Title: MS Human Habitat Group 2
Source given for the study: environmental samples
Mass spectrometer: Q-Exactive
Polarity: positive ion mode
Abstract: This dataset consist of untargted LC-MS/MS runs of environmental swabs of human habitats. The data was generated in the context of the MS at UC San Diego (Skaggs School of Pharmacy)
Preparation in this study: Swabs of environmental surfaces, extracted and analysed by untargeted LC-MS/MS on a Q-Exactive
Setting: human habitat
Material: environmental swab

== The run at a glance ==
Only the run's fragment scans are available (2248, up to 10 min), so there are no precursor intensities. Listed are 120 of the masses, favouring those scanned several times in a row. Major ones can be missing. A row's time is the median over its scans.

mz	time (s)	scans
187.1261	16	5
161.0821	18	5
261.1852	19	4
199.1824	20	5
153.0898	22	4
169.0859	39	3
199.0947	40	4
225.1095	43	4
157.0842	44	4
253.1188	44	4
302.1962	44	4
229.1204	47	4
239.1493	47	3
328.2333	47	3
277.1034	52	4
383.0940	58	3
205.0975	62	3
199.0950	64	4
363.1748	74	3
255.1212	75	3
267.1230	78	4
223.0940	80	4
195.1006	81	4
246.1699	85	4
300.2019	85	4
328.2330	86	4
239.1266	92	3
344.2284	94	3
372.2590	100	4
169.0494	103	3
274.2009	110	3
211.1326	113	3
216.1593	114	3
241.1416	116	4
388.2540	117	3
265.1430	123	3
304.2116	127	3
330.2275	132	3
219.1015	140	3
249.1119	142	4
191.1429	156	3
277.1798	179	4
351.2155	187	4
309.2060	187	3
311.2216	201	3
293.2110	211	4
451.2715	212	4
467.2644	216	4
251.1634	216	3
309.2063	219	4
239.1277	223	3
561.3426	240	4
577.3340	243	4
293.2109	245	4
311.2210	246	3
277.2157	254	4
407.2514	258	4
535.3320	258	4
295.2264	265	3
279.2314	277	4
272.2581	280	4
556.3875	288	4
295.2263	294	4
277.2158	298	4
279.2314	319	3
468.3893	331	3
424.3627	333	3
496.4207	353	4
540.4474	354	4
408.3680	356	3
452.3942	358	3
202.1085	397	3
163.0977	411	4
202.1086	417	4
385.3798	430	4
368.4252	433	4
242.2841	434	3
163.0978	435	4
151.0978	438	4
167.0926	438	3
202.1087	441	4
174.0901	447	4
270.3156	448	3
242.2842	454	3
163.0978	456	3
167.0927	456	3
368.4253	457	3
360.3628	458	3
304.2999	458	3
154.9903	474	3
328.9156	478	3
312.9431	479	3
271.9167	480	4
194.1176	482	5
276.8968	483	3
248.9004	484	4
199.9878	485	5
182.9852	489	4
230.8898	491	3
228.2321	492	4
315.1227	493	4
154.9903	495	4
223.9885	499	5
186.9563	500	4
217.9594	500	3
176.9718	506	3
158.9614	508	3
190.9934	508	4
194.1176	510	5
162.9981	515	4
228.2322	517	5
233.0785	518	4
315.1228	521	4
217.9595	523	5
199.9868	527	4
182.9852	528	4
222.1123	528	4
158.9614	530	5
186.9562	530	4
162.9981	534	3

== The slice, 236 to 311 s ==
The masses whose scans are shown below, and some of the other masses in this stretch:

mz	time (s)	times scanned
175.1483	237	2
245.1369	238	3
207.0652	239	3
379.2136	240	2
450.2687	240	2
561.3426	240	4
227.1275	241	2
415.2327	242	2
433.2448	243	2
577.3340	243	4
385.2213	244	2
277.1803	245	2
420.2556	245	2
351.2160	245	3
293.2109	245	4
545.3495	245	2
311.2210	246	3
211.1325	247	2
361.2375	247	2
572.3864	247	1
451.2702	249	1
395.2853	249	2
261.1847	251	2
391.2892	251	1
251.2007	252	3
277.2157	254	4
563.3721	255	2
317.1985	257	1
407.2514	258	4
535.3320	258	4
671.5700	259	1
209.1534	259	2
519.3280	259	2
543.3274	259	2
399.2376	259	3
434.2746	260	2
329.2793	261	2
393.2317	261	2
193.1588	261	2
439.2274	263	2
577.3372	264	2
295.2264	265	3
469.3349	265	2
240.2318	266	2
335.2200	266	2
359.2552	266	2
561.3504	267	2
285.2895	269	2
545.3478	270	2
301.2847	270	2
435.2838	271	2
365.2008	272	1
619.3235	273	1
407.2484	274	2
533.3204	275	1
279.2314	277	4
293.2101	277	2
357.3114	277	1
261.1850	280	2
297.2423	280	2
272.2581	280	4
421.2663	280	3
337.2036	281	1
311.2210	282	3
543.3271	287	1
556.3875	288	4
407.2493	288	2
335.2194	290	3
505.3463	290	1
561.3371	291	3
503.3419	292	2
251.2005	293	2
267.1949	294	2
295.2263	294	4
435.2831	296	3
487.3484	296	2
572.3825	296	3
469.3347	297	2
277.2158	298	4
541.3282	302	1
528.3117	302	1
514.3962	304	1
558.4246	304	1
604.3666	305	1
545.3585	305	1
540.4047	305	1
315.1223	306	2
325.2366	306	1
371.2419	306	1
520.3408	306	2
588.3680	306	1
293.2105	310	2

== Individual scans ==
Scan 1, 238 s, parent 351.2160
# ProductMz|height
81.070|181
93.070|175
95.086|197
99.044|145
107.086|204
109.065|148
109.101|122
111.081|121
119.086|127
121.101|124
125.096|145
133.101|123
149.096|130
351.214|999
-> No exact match. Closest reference: FA 18:3;O2 ([M+H-H2O]+ 293.2111), shifted by +58.0055 (+C2H2O2). Ion formula C20H31O5+. The formula is firmer than the structure.
Peak formulas, by exact mass: 81.070 C6H9+; 93.070 C7H9+; 95.086 C7H11+; 107.086 C8H11+; 109.065 C7H9O+; 109.101 C8H13+; 111.081 C7H11O+; 119.086 C9H11+; 149.096 C10H13O+; 351.214 C20H31O5+ (precursor)

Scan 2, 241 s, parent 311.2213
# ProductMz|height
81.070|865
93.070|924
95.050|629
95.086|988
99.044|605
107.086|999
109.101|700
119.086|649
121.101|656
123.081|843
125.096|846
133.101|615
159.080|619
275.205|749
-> Composition C18H31O4+; not identified further.
Peak formulas, by exact mass: 81.070 C6H9+; 93.070 C7H9+; 95.050 C6H7O+; 95.086 C7H11+; 99.044 C5H7O2+; 107.086 C8H11+; 109.101 C8H13+; 119.086 C9H11+ loss of C9H20O4; 159.080 C11H11O+
Possible structures for C18H30O4 [M+H]+ (probability): Sterebin A, CC(=O)C=CC1C(C)(O)C(O)C(O)C2C(C)(C)CCCC21C: 5%; none of these: 95%

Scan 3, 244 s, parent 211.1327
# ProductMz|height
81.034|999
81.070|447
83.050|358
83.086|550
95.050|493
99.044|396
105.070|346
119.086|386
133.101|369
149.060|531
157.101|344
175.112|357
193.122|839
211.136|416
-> Composition C12H19O3+; not identified further.
Peak formulas, by exact mass: 81.034 C5H5O+ loss of C7H14O2; 81.070 C6H9+ loss of C6H10O3; 83.050 C5H7O+ loss of C7H12O2; 83.086 C6H11+ loss of C6H8O3; 95.050 C6H7O+ loss of C6H12O2; 99.044 C5H7O2+ loss of C7H12O; 105.070 C8H9+ loss of C4H10O3; 119.086 C9H11+ loss of C3H8O3; 149.060 C9H9O2+; 157.101 C12H13+ loss of 3 H2O; 175.112 C12H15O+ loss of 2 H2O; 193.122 C12H17O2+ loss of H2O; 211.136 C12H19O3+ (precursor)

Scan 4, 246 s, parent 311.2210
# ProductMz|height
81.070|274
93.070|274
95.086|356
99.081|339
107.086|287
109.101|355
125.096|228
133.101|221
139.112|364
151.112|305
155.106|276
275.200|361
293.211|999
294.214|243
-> Composition C18H31O4+; not identified further.
Peak formulas, by exact mass: 81.070 C6H9+; 93.070 C7H9+; 95.086 C7H11+; 99.081 C6H11O+; 107.086 C8H11+; 109.101 C8H13+; 139.112 C9H15O+ loss of C9H16O3; 151.112 C10H15O+ loss of C8H16O3; 155.106 C9H15O2+ loss of C9H16O2; 275.200 C18H27O2+ loss of 2 H2O; 293.211 C18H29O3+ loss of H2O

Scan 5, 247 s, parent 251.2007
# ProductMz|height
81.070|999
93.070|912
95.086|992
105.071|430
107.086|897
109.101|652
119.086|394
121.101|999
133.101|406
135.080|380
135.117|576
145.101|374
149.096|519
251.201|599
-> Composition C16H27O2+; not identified further.
Peak formulas, by exact mass: 81.070 C6H9+ loss of C10H18O2; 93.070 C7H9+ loss of C9H18O2; 95.086 C7H11+ loss of C9H16O2; 107.086 C8H11+ loss of C8H16O2; 109.101 C8H13+ loss of C8H14O2; 119.086 C9H11+ loss of C7H16O2; 135.117 C10H15+ loss of C6H12O2; 149.096 C10H13O+ loss of C6H14O; 251.201 C16H27O2+ (precursor)

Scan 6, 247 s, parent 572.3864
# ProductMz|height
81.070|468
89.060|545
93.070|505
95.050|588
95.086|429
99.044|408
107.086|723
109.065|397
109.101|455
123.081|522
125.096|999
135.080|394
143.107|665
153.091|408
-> Low-mass fragments fit 109.101 C8H13+, 109.065 C7H9O+, 107.086 C8H11+, 99.044 C5H7O2+, 95.086 C7H11+, 95.050 C6H7O+, 93.070 C7H9+, 89.060 C4H9O2+, 81.070 C6H9+. Commonly read as 89.060 (polyethylene glycol unit), though other structures fit.

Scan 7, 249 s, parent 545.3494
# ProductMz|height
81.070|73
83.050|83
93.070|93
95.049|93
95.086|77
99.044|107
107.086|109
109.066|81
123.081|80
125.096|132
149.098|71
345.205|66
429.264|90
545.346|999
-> Low-mass fragments fit 107.086 C8H11+, 99.044 C5H7O2+, 95.086 C7H11+, 95.049 C6H7O+, 93.070 C7H9+, 83.050 C5H7O+, 81.070 C6H9+. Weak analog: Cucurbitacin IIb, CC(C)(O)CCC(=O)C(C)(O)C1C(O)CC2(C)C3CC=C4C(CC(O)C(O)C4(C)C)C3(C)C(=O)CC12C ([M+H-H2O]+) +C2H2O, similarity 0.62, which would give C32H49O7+.

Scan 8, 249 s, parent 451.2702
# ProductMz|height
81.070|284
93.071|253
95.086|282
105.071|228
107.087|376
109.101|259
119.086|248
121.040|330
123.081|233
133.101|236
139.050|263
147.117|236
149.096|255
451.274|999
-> Low-mass fragments fit 147.117 C11H15+, 139.050 C6H7N2O2+, 119.086 C9H11+, 109.101 C8H13+, 95.086 C7H11+, 81.070 C6H9+.

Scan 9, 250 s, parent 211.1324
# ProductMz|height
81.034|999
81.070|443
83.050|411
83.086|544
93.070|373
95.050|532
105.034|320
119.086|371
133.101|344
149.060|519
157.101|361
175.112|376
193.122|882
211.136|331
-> Composition C12H19O3+; not identified further.
Peak formulas, by exact mass: 81.034 C5H5O+ loss of C7H14O2; 81.070 C6H9+ loss of C6H10O3; 83.050 C5H7O+ loss of C7H12O2; 83.086 C6H11+ loss of C6H8O3; 93.070 C7H9+ loss of C5H10O3; 95.050 C6H7O+ loss of C6H12O2; 105.034 C7H5O+; 119.086 C9H11+ loss of C3H8O3; 149.060 C9H9O2+; 157.101 C12H13+ loss of 3 H2O; 175.112 C12H15O+ loss of 2 H2O; 193.122 C12H17O2+ loss of H2O

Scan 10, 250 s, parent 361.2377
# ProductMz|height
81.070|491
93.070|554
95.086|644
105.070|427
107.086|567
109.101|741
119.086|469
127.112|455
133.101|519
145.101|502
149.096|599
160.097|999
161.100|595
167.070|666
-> Composition C22H33O4+; not identified further.
Peak formulas, by exact mass: 81.070 C6H9+; 93.070 C7H9+; 95.086 C7H11+; 105.070 C8H9+; 107.086 C8H11+; 109.101 C8H13+; 119.086 C9H11+; 127.112 C8H15O+; 145.101 C11H13+; 149.096 C10H13O+; 167.070 C9H11O3+ loss of C13H22O

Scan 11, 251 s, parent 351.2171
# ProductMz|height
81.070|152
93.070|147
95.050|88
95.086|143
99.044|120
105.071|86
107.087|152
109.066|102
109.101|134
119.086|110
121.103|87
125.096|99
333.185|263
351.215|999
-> Tentative composition C20H31O5+.

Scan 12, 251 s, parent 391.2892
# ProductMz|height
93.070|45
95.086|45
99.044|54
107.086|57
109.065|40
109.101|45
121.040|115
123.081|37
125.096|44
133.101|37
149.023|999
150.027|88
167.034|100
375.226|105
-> Low-mass fragments fit 107.086 C8H11+, 99.044 C5H7O2+.

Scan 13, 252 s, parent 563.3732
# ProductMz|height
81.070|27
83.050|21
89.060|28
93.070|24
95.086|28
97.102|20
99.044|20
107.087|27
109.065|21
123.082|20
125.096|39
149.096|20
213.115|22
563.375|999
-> Tentatively PPG (9), CC(O)COC(C)COC(C)COC(C)COC(C)COC(C)COC(C)COC(C)COC(C)CO (C27H56O10, [M+Na]+). This ion alone may not settle the call.
Peak formulas, by exact mass: 81.070 C6H9+; 83.050 C5H7O+; 89.060 C4H9O2+; 93.070 C7H9+; 95.086 C7H11+; 97.102 C7H13+; 99.044 C5H7O2+; 109.065 C7H9O+; 149.096 C10H13O+; 563.375 C27H56NaO10+ (precursor)

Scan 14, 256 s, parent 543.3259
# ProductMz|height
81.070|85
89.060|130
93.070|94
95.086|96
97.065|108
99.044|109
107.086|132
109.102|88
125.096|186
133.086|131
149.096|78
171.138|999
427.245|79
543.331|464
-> Low-mass fragments fit 149.096 C10H13O+, 109.102 C8H13+, 107.086 C8H11+, 99.044 C5H7O2+, 97.065 C6H9O+, 95.086 C7H11+, 93.070 C7H9+, 89.060 C4H9O2+, 81.070 C6H9+. Tentative formulas, best first: C27H47N2O9+, score 0.16.

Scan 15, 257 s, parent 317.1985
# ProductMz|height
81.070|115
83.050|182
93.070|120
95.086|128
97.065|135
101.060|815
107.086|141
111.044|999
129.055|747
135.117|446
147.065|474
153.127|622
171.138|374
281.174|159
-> Low-mass fragments fit 135.117 C10H15+, 111.044 C6H7O2+, 107.086 C8H11+, 101.060 C5H9O2+, 97.065 C6H9O+, 95.086 C7H11+, 93.070 C7H9+, 83.050 C5H7O+, 81.070 C6H9+.

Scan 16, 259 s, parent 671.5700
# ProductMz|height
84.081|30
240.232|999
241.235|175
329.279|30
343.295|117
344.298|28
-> Tentative formulas, best first: C42H75N2O4+, score 0.17.

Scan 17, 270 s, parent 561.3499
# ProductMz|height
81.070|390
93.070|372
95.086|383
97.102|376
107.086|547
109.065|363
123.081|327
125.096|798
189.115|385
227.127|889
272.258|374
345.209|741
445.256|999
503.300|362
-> Low-mass fragments fit 109.065 C7H9O+, 107.086 C8H11+, 97.102 C7H13+, 95.086 C7H11+, 93.070 C7H9+, 81.070 C6H9+.

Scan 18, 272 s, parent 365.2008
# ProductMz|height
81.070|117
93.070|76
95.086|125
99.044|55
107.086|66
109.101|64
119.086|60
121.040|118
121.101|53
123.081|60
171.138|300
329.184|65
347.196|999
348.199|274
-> Low-mass fragments fit 119.086 C9H11+, 109.101 C8H13+, 107.086 C8H11+, 99.044 C5H7O2+, 95.086 C7H11+, 93.070 C7H9+, 81.070 C6H9+.

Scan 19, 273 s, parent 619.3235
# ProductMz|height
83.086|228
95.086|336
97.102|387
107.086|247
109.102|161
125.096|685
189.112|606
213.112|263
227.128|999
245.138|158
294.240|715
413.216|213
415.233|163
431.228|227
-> Tentative composition C32H47N2O10+. This spectrum alone may not be enough to confirm it.
Peak formulas, by exact mass: 83.086 C6H11+; 95.086 C7H11+; 97.102 C7H13+; 107.086 C8H11+; 109.102 C8H13+; 189.112 C9H17O4+; 213.112 C11H17O4+; 227.128 C12H19O4+; 245.138 C12H21O5+; 413.216 C21H33O8+; 415.233 C21H35O8+; 431.228 C21H35O9+ loss of C11H12N2O
Possible structures for C16H23NO5 [2M+H]+ (probability): COC(=O)C1(C(O)C2C=CCCC2)NC(=O)C2CCOC21C: 27%; CN1C(=O)C(CCO)C2(C)OC(=O)C12C(O)C1C=CCCC1: 3%; none of these: 70%

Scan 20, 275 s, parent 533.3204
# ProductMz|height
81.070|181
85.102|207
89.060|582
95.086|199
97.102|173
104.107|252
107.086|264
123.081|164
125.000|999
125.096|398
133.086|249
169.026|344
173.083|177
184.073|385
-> Low-mass fragments fit 107.086 C8H11+, 104.107 C5H14NO+, 97.102 C7H13+, 95.086 C7H11+, 89.060 C4H9O2+, 85.102 C6H13+, 81.070 C6H9+. Commonly read as 104.107 (choline), 89.060 (polyethylene glycol unit), though other structures fit.

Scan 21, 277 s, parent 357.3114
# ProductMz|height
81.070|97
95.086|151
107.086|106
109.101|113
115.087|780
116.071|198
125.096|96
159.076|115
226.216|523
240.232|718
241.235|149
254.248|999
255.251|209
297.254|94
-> C20H41N2O3+; most likely C20H40N2O3 as [M+H]+. No structure assigned. Class: Carboxylic acids and derivatives.
Peak formulas, by exact mass: 81.070 C6H9+; 95.086 C7H11+; 107.086 C8H11+; 109.101 C8H13+; 115.087 C5H11N2O+; 116.071 C5H10NO2+; 159.076 C6H11N2O3+ loss of C14H30; 226.216 C14H28NO+ loss of C6H13NO2; 240.232 C15H30NO+ loss of C5H11NO2; 254.248 C16H32NO+ loss of C4H9NO2; 297.254 C17H33N2O2+ loss of C3H8O

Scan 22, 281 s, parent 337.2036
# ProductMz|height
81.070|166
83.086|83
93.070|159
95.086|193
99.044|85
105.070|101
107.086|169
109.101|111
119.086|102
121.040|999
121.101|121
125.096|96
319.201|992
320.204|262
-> Low-mass fragments fit 119.086 C9H11+, 109.101 C8H13+, 107.086 C8H11+, 105.070 C8H9+, 99.044 C5H7O2+, 95.086 C7H11+, 93.070 C7H9+, 83.086 C6H11+, 81.070 C6H9+.

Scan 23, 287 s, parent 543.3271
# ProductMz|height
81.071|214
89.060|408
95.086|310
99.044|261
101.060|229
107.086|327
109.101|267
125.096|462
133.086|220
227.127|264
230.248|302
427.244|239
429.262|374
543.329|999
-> Tentative composition C30H48NaO7+. This ion alone may not settle the call.
Peak formulas, by exact mass: 81.071 C6H9+; 95.086 C7H11+; 99.044 C5H7O2+; 101.060 C5H9O2+; 107.086 C8H11+; 109.101 C8H13+; 227.127 C12H19O4+; 427.244 C24H36NaO5+ loss of C6H12O2; 543.329 C30H48NaO7+ (precursor)

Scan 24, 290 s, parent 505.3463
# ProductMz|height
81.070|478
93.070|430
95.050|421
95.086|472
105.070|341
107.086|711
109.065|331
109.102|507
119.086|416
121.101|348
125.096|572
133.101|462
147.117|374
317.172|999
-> Low-mass fragments fit 147.117 C11H15+, 119.086 C9H11+, 109.102 C8H13+, 109.065 C7H9O+, 107.086 C8H11+, 105.070 C8H9+, 95.086 C7H11+, 95.050 C6H7O+, 93.070 C7H9+, 81.070 C6H9+.

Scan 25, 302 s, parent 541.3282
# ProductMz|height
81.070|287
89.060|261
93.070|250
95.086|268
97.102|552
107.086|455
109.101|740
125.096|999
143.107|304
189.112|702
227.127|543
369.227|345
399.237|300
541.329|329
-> Tentative formulas, best first: C29H50O7P+, score 0.76. The first would be C29H49O7P as [M+H]+. Under C29H50O7P+: peaks explained: 227.127 C12H19O4+, 189.112 C9H17O4+, 143.107 C8H15O2+, 109.101 C8H13+, 107.086 C8H11+, 97.102 C7H13+, 95.086 C7H11+, 93.070 C7H9+, 81.070 C6H9+.

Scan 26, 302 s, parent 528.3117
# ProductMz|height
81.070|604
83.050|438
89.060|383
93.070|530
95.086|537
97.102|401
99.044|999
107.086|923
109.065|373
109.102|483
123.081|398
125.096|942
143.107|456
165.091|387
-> Low-mass fragments fit 109.102 C8H13+, 109.065 C7H9O+, 107.086 C8H11+, 99.044 C5H7O2+, 97.102 C7H13+, 95.086 C7H11+, 93.070 C7H9+, 89.060 C4H9O2+, 83.050 C5H7O+, 81.070 C6H9+. Commonly read as 89.060 (polyethylene glycol unit), though other structures fit.

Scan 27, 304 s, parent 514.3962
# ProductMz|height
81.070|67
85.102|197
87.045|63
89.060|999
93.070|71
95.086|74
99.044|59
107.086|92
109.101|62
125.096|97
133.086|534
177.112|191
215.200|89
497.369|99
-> Tentatively CCCCCCCCCOCCOCCOCCOCCOCCOCCOCCOCCO (C25H52O9, [M+NH4]+). Class: Organooxygen compounds.
Peak formulas, by exact mass: 81.070 C6H9+; 85.102 C6H13+; 87.045 C4H7O2+; 89.060 C4H9O2+; 93.070 C7H9+; 95.086 C7H11+; 99.044 C5H7O2+; 107.086 C8H11+; 109.101 C8H13+; 177.112 C8H17O4+; 215.200 C13H27O2+; 497.369 C25H53O9+ loss of NH3
Possible structures for C25H52O9 [M+NH4]+ (probability): CCCCCCCCCOCCOCCOCCOCCOCCOCCOCCOCCO: 60%; none of these: 40%

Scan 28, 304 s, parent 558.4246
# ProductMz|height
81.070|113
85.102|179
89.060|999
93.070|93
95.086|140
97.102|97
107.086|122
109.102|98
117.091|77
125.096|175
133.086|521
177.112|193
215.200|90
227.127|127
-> Low-mass fragments fit 117.091 C6H13O2+, 109.102 C8H13+, 107.086 C8H11+, 97.102 C7H13+, 95.086 C7H11+, 93.070 C7H9+, 89.060 C4H9O2+, 85.102 C6H13+, 81.070 C6H9+. Commonly read as 89.060 (polyethylene glycol unit), though other structures fit.

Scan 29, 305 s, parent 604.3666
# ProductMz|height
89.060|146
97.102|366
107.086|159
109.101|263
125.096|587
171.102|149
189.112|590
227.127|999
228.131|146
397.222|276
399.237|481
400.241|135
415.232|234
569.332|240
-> Tentative composition C30H54NO11+.
Peak formulas, by exact mass: 89.060 C4H9O2+; 97.102 C7H13+; 107.086 C8H11+; 109.101 C8H13+; 171.102 C9H15O3+; 189.112 C9H17O4+; 227.127 C12H19O4+; 397.222 C21H33O7+; 399.237 C21H35O7+; 415.232 C21H35O8+ loss of C9H19NO3; 569.332 C30H49O10+ loss of H2O + NH3

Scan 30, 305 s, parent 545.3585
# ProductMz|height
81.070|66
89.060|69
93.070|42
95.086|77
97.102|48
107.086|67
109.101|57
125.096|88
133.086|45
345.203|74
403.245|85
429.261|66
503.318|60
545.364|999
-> Low-mass fragments fit 109.101 C8H13+, 107.086 C8H11+, 97.102 C7H13+, 95.086 C7H11+, 93.070 C7H9+, 89.060 C4H9O2+, 81.070 C6H9+. Commonly read as 89.060 (polyethylene glycol unit), though other structures fit.

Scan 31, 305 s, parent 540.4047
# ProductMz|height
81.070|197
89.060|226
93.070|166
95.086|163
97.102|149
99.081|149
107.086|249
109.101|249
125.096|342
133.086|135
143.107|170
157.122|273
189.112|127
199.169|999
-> Low-mass fragments fit 109.101 C8H13+, 107.086 C8H11+, 99.081 C6H11O+, 97.102 C7H13+, 95.086 C7H11+, 93.070 C7H9+, 89.060 C4H9O2+, 81.070 C6H9+. Commonly read as 89.060 (polyethylene glycol unit), though other structures fit.

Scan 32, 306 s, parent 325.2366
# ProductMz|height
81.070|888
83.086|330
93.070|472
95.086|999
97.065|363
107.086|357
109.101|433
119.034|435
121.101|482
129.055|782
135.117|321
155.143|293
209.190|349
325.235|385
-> A weak lead: MG 16:3, C19H32O4, [M+H]+.
Peak formulas, by exact mass: 81.070 C6H9+; 83.086 C6H11+; 93.070 C7H9+; 95.086 C7H11+; 97.065 C6H9O+; 107.086 C8H11+; 109.101 C8H13+; 119.034 C4H7O4+; 129.055 C6H9O3+ loss of C13H24O; 135.117 C10H15+ loss of C9H18O4; 155.143 C10H19O+ loss of C9H14O3; 209.190 C14H25O+ loss of C5H8O3; 325.235 C19H33O4+ (precursor)

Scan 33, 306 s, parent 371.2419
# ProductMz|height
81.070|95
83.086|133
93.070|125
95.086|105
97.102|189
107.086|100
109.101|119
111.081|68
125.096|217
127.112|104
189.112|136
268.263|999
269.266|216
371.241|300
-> C20H35O6+; most likely C20H34O6 as [M+H]+. No structure assigned.
Peak formulas, by exact mass: 81.070 C6H9+; 83.086 C6H11+; 93.070 C7H9+; 95.086 C7H11+; 97.102 C7H13+; 107.086 C8H11+; 109.101 C8H13+; 111.081 C7H11O+; 127.112 C8H15O+; 189.112 C9H17O4+ loss of C11H18O2; 371.241 C20H35O6+ (precursor)

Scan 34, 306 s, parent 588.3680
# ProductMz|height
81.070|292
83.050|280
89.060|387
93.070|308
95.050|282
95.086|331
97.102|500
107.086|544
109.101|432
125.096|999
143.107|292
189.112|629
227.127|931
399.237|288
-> Low-mass fragments fit 109.101 C8H13+, 107.086 C8H11+, 97.102 C7H13+, 95.086 C7H11+, 95.050 C6H7O+, 93.070 C7H9+, 89.060 C4H9O2+, 83.050 C5H7O+, 81.070 C6H9+. Commonly read as 89.060 (polyethylene glycol unit), though other structures fit.

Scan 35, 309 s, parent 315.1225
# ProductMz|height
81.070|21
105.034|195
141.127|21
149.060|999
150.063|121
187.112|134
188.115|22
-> [M+H]+ of C18H18O5; probably Diethylene glycol dibenzoate, O=C(OCCOCCOC(=O)c1ccccc1)c1ccccc1 or a near isomer.
Peak formulas, by exact mass: 105.034 C7H5O+; 149.060 C9H9O2+ loss of C9H10O3; 187.112 C13H15O+ loss of C5H4O4
Possible structures for C18H18O5 [M+H]+ (probability): Diethylene glycol dibenzoate, O=C(OCCOCCOC(=O)c1ccccc1)c1ccccc1: 41%; none of these: 59%

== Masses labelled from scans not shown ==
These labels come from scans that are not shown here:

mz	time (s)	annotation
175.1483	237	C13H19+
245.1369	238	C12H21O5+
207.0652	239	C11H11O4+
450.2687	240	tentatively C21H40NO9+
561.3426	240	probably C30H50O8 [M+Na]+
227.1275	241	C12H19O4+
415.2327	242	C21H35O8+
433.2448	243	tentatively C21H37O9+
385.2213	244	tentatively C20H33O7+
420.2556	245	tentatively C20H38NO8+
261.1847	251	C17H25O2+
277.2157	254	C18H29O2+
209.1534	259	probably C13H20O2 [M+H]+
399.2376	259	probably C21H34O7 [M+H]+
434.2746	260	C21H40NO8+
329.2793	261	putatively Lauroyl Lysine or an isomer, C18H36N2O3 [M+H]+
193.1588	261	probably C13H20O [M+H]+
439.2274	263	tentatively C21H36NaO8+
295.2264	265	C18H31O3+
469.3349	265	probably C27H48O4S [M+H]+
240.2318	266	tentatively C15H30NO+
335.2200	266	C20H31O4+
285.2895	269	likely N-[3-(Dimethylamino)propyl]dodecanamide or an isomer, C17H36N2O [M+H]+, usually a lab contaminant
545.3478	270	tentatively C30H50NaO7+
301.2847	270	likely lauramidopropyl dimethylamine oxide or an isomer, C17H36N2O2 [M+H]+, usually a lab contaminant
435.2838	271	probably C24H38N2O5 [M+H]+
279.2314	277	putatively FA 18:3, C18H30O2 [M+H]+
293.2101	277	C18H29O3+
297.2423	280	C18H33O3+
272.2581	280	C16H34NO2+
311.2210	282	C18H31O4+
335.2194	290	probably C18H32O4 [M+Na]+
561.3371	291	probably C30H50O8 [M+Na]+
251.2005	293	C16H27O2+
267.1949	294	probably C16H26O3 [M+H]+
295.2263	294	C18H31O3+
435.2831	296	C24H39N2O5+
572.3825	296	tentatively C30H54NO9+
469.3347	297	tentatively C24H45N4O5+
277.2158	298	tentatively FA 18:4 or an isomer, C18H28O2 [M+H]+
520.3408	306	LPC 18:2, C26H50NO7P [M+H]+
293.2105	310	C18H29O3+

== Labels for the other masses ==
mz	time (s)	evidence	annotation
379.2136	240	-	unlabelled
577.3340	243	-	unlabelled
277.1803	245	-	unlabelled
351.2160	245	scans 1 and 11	C20H31O5+
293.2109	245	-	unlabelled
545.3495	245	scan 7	unlabelled
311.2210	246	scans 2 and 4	C18H31O4+
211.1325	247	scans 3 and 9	C12H19O3+
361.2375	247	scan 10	C22H33O4+
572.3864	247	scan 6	unlabelled
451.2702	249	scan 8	unlabelled
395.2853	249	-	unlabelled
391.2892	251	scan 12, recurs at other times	unlabelled (perhaps background, or a peak's tail)
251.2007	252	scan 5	C16H27O2+
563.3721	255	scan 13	tentatively PPG (9), C27H56O10 [M+Na]+, usually a lab contaminant
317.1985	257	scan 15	unlabelled
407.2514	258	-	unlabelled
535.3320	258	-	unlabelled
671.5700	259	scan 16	unlabelled
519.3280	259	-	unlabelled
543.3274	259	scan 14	unlabelled
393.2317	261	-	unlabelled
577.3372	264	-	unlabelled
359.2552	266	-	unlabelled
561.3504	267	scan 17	unlabelled
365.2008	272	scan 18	unlabelled
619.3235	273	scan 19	tentatively C32H47N2O10+
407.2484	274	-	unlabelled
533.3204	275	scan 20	unlabelled
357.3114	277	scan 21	probably C20H40N2O3 [M+H]+
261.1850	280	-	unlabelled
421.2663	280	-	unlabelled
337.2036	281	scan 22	unlabelled
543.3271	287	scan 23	tentatively C30H48NaO7+
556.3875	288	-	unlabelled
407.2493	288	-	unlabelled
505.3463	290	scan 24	unlabelled
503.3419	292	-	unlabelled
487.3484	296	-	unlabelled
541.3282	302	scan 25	unlabelled
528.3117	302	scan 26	unlabelled
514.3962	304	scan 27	tentatively CCCCCCCCCOCCOCCOCCOCCOCCOCCOCCOCCO, C25H52O9 [M+NH4]+, usually a lab contaminant
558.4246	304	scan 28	unlabelled
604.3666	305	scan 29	tentatively C30H54NO11+
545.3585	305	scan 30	unlabelled
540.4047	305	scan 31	unlabelled
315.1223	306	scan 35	likely Diethylene glycol dibenzoate or an isomer, C18H18O5 [M+H]+, usually a lab contaminant
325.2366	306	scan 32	tentatively MG 16:3, C19H32O4 [M+H]+
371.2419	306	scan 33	probably C20H34O6 [M+H]+
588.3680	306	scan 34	unlabelled